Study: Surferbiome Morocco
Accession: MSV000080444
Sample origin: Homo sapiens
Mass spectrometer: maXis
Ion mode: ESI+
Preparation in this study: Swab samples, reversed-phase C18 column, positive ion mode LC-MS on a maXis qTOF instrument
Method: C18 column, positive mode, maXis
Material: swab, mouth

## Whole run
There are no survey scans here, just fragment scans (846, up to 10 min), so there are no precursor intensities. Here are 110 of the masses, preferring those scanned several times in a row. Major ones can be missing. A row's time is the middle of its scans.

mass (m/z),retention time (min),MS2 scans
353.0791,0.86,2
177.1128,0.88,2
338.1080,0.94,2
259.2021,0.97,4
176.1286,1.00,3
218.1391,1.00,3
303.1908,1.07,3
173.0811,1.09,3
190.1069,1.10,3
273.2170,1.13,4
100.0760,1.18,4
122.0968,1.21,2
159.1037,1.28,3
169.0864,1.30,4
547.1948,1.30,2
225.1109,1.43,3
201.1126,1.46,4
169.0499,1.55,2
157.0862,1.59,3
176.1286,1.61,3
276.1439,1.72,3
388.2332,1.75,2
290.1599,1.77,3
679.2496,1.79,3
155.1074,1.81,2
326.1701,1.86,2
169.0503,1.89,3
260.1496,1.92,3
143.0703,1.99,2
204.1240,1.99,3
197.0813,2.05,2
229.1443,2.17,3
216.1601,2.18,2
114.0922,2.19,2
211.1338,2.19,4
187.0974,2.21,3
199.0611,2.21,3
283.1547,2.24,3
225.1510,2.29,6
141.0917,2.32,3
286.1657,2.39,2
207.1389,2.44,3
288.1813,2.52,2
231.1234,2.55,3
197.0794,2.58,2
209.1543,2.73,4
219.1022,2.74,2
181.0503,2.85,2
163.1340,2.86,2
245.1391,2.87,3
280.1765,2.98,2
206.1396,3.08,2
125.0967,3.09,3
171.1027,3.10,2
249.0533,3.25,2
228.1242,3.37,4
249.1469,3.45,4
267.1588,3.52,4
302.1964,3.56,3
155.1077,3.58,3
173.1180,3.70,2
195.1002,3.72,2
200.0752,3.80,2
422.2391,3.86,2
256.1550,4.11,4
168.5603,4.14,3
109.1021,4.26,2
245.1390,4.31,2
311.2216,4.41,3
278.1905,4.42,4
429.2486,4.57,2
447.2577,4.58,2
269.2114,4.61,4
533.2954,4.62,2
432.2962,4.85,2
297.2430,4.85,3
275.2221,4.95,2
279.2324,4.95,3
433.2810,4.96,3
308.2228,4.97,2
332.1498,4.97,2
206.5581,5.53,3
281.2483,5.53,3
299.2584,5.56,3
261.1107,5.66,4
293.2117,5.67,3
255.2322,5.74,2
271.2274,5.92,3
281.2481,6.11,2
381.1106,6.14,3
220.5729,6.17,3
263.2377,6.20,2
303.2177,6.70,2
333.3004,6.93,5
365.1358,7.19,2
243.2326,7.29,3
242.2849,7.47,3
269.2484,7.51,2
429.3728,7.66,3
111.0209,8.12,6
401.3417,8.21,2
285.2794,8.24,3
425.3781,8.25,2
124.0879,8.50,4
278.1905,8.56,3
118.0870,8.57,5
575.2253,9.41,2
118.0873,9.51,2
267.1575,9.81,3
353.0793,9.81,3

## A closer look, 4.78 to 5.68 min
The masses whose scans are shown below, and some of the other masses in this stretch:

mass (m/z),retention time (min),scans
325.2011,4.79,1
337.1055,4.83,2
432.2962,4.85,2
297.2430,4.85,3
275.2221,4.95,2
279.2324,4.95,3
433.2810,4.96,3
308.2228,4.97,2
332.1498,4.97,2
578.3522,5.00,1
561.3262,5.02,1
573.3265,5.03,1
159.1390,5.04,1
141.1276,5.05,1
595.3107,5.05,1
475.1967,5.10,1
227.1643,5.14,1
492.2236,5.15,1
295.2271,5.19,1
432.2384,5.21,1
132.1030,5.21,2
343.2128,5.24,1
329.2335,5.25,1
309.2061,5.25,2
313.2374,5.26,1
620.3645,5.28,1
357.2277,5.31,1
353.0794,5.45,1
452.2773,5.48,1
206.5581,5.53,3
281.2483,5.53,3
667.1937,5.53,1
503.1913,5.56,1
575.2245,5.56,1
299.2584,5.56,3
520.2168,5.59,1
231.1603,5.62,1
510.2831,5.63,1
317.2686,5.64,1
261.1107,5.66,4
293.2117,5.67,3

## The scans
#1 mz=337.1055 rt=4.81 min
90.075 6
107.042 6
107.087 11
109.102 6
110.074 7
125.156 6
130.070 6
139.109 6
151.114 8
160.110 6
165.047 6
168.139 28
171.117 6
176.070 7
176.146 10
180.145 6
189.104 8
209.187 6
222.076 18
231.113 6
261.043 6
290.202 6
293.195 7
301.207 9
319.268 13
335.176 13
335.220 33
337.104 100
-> Tentative composition C18H18NaO5+. Another ion of the same compound would help confirm this.

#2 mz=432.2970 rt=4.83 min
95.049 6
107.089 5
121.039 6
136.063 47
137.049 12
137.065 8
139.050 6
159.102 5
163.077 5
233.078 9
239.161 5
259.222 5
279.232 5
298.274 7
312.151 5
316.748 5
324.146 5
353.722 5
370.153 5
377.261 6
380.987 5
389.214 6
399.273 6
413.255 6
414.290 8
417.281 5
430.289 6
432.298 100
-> Losses from the precursor: H2O to 414.290.

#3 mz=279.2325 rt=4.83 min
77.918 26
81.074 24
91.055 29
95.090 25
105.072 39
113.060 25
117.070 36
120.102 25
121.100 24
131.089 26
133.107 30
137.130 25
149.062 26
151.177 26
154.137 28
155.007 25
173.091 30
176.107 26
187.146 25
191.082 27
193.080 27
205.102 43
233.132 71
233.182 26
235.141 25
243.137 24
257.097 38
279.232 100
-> Ion formula C18H31O2+; adduct and structure open. A better scan would help confirm this. Some main peaks are unassigned, so the spectrum may be mixed.

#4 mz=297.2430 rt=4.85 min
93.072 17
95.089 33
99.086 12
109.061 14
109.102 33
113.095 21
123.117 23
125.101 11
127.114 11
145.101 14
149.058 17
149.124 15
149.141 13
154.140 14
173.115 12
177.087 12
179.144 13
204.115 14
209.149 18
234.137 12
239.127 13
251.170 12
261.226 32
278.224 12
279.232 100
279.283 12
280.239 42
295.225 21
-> Tentative composition C18H33O3+.

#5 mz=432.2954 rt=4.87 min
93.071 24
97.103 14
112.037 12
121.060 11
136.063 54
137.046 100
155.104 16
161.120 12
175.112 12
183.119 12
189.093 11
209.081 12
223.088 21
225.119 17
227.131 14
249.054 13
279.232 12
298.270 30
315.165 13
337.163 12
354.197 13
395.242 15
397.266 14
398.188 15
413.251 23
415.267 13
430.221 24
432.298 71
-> Losses from the precursor: NH3 to 415.267. Low-mass fragments fit 97.103 C7H13+, 93.071 C7H9+.

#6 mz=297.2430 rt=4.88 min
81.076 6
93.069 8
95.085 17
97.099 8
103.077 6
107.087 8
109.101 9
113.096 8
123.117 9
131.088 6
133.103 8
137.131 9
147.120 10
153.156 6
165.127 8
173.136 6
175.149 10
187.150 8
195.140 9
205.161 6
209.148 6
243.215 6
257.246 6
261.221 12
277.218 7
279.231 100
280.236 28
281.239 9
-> Tentative composition C18H33O3+.

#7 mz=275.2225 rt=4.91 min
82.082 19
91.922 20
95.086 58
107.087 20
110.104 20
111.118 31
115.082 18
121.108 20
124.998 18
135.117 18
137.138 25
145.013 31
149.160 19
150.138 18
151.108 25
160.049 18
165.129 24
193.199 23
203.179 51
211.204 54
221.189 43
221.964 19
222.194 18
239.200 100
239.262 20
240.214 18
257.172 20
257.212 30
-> Tentative composition C15H31O4+. A better scan would help confirm this. Some main peaks are unassigned, so the spectrum may be mixed.

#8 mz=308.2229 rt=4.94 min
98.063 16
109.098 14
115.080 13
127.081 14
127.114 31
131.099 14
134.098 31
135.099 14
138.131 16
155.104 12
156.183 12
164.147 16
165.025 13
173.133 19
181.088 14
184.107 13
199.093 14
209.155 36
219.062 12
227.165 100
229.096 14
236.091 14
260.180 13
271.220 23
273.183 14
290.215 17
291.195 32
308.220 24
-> Tentative composition C18H30NO3+.

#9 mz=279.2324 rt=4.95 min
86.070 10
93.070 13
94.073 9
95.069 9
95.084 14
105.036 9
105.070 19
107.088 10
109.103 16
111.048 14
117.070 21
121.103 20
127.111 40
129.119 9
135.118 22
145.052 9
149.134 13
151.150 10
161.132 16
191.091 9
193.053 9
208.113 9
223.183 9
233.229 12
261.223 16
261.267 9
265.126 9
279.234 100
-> Tentative composition C18H31O2+.

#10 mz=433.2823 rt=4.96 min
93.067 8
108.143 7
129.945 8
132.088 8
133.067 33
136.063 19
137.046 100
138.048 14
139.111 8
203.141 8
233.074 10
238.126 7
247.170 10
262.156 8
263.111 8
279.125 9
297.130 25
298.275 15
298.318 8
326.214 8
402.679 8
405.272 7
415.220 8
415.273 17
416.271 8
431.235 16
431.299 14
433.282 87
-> Losses from the precursor: H2O to 415.273. Formula candidates: C23H37N4O4+, score 0.12.

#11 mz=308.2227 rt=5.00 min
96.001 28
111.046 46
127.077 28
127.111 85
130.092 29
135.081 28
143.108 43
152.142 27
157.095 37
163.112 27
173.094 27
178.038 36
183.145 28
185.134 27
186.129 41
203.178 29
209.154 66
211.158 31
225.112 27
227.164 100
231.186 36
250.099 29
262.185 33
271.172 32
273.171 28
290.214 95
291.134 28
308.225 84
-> Tentative composition C18H30NO3+. A better scan would help confirm this.

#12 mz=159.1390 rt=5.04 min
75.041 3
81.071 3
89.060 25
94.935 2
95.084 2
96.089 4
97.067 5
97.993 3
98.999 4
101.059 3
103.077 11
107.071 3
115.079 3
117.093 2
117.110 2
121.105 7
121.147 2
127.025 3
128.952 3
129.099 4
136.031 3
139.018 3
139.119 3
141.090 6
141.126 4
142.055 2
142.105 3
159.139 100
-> Likely formula C9H18O2 ([M+H]+, ion C9H19O2+).

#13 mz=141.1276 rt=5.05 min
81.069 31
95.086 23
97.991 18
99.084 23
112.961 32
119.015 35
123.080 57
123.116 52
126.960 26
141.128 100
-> Likely formula C9H16O ([M+H]+, ion C9H17O+).

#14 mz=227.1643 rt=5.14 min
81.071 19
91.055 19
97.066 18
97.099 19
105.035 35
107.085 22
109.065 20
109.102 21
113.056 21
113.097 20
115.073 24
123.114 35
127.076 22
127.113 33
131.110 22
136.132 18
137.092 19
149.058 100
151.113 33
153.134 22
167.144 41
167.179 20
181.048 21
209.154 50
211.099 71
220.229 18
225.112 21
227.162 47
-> Ion formula C13H23O3+; adduct and structure open. A better scan would help confirm this.

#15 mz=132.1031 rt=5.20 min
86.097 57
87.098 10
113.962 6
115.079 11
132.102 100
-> Likely formula C6H13NO2 ([M+H]+, ion C6H14NO2+). (p = 0.99). Class: Carboxylic acids and derivatives.
Annotated peaks: 86.097: C5H12N+ loss of CH2O2; 132.102: C6H14NO2+ precursor
Possible structures for C6H13NO2 [M+H]+ (probability): 0.44 Leucine, CC(C)CC(N)C(=O)O; 0.07 Isoleucine, CCC(C)C(N)C(=O)O; 0.49 something else

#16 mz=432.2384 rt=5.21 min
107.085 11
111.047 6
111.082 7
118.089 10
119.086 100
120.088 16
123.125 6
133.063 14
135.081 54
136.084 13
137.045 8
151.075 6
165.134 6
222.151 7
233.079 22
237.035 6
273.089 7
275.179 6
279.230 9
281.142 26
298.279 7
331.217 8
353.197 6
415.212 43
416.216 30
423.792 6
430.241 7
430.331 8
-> Tentative composition C24H34NO6+. (p = 0.57).
Annotated peaks: 111.047: C6H7O2+; 111.082: C7H11O+; 118.089: C5H12NO2+; 119.086: C9H11+; 135.081: C9H11O+; 137.045: C4H9O5+; 222.151: C13H20NO2+; 275.179: C21H23+; 281.142: C15H21O5+; 353.197: C19H29O6+ loss of C5H5N; 415.212: C24H31O6+ loss of NH3

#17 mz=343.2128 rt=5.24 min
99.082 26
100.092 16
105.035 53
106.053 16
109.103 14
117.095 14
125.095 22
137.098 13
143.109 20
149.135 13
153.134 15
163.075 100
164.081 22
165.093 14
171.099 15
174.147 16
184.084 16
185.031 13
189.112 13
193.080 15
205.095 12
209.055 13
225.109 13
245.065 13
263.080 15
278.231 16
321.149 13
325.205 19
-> Losses from the precursor: H2O to 325.205. Low-mass fragments fit 149.135 C11H17+, 143.109 C8H15O2+, 109.103 C8H13+.

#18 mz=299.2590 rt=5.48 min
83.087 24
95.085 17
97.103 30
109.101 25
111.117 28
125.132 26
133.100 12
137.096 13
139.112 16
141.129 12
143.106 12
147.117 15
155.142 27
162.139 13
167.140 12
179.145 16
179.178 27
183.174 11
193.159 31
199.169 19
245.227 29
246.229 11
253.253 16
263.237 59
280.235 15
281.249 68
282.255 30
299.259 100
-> Ion formula C18H35O3+; adduct and structure open. (p = 1.00).
Annotated peaks: 83.087: C6H11+; 95.085: C7H11+; 97.103: C7H13+; 109.101: C8H13+; 111.117: C8H15+; 125.132: C9H17+; 137.096: C9H13O+; 139.112: C9H15O+; 141.129: C9H17O+; 147.117: C11H15+; 245.227: C18H29+ loss of 3 H2O; 253.253: C17H33O+ loss of CH2O2; 263.237: C18H31O+ loss of 2 H2O; 281.249: C18H33O2+ loss of H2O; 299.259: C18H35O3+ precursor

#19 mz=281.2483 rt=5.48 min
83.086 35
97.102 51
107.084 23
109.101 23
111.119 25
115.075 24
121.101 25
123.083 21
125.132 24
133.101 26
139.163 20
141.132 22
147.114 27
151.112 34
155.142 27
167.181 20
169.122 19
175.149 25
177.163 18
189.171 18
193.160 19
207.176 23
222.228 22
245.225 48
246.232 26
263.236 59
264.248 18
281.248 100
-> Ion formula C18H33O2+; adduct and structure open. (p = 0.97).
Annotated peaks: 83.086: C6H11+; 97.102: C7H13+; 109.101: C8H13+; 111.119: C8H15+; 115.075: C6H11O2+; 121.101: C9H13+; 123.083: C8H11O+; 125.132: C9H17+; 133.101: C10H13+; 151.112: C10H15O+; 167.181: C12H23+; 193.160: C13H21O+ loss of C5H12O; 207.176: C14H23O+ loss of C4H10O; 263.236: C18H31O+ loss of H2O; 281.248: C18H33O2+ precursor

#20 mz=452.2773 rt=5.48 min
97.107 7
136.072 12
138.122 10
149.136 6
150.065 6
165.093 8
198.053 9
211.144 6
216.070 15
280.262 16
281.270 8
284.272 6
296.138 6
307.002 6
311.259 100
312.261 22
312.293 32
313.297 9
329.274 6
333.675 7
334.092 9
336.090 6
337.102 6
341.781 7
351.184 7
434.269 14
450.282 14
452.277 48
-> A weak lead: LPE 16:1, C21H42NO7P, [M+H]+. (p = 0.64).
Annotated peaks: 165.093: C10H13O2+; 198.053: C5H13NO5P+; 311.259: C19H35O3+; 312.293: C19H38NO2+; 329.274: C19H37O4+; 434.269: C21H41NO6P+ loss of H2O; 452.277: C21H43NO7P+ precursor

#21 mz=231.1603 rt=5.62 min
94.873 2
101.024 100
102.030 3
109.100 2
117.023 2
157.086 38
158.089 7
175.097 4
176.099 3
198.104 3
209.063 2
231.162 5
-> [M+H]+ of C12H22O4; a weak lead is Dibutyl succinate, CCCCOC(=O)CCC(=O)OCCCC or something close to it. A better scan would help confirm this. (p = 0.52).
Annotated peaks: 101.024: C4H5O3+; 157.086: C8H13O3+ loss of C4H10O; 175.097: C8H15O4+ loss of C4H8; 231.162: C12H23O4+ precursor
Possible structures for C12H22O4 [M+H]+ (probability): 0.34 Dibutyl succinate, CCCCOC(=O)CCC(=O)OCCCC; 0.04 4-octoxy-4-oxobutanoic acid, CCCCCCCCOC(=O)CCC(=O)O; 0.62 something else

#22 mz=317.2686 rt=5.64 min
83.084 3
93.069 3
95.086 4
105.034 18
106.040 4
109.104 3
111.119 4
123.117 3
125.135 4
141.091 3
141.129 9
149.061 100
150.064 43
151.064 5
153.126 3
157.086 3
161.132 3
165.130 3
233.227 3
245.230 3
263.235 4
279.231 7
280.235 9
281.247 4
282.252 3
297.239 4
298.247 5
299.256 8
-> Likely formula C18H36O4 ([M+H]+, ion C18H37O4+).

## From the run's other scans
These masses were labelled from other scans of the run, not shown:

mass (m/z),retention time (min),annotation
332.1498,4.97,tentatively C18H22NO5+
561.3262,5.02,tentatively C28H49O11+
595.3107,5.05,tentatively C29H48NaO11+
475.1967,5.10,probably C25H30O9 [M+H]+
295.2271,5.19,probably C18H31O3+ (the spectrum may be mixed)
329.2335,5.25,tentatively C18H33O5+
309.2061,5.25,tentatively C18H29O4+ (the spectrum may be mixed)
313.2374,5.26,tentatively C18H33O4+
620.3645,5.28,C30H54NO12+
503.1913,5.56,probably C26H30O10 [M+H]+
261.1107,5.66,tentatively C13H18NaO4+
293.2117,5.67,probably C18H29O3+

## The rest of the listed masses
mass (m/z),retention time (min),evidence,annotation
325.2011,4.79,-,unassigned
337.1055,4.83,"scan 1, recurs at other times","tentatively C18H18NaO5+ (perhaps background, or a peak's tail)"
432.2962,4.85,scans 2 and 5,unassigned
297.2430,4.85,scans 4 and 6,tentatively C18H33O3+
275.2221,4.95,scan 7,tentatively C15H31O4+ (the spectrum may be mixed)
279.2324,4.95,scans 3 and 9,probably C18H31O2+ (the spectrum may be mixed)
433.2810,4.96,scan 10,unassigned
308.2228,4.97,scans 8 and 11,tentatively C18H30NO3+
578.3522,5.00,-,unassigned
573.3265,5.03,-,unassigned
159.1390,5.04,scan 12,probably C9H18O2 [M+H]+
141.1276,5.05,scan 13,probably C9H16O [M+H]+
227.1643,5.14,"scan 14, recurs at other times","probably C13H23O3+ (perhaps background, or a peak's tail)"
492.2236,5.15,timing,probably [M+NH4]+ of the molecule that gives 475.1967 (C25H30O9)
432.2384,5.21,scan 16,tentatively C24H34NO6+
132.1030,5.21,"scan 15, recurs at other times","probably C6H13NO2 [M+H]+ (perhaps background, or a peak's tail)"
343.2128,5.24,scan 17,unassigned
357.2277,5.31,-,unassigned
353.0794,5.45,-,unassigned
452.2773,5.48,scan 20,"tentatively LPE 16:1, C21H42NO7P [M+H]+"
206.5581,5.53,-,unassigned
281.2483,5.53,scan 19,C18H33O2+
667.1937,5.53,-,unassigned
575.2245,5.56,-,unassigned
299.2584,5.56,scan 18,C18H35O3+
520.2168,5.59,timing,probably [M+NH4]+ of the molecule that gives 503.1913 (C26H30O10)
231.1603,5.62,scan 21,"tentatively Dibutyl succinate or an isomer, C12H22O4 [M+H]+, usually a lab contaminant"
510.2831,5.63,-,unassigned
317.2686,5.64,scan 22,probably C18H36O4 [M+H]+

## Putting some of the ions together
- At 5.10 min, 2 masses probably come from one molecule, C25H30O9: 475.1967 [M+H]+ and 492.2236 [M+NH4]+.
- At 5.56 min, 2 masses probably come from one molecule, C26H30O10: 503.1913 [M+H]+ and 520.2168 [M+NH4]+.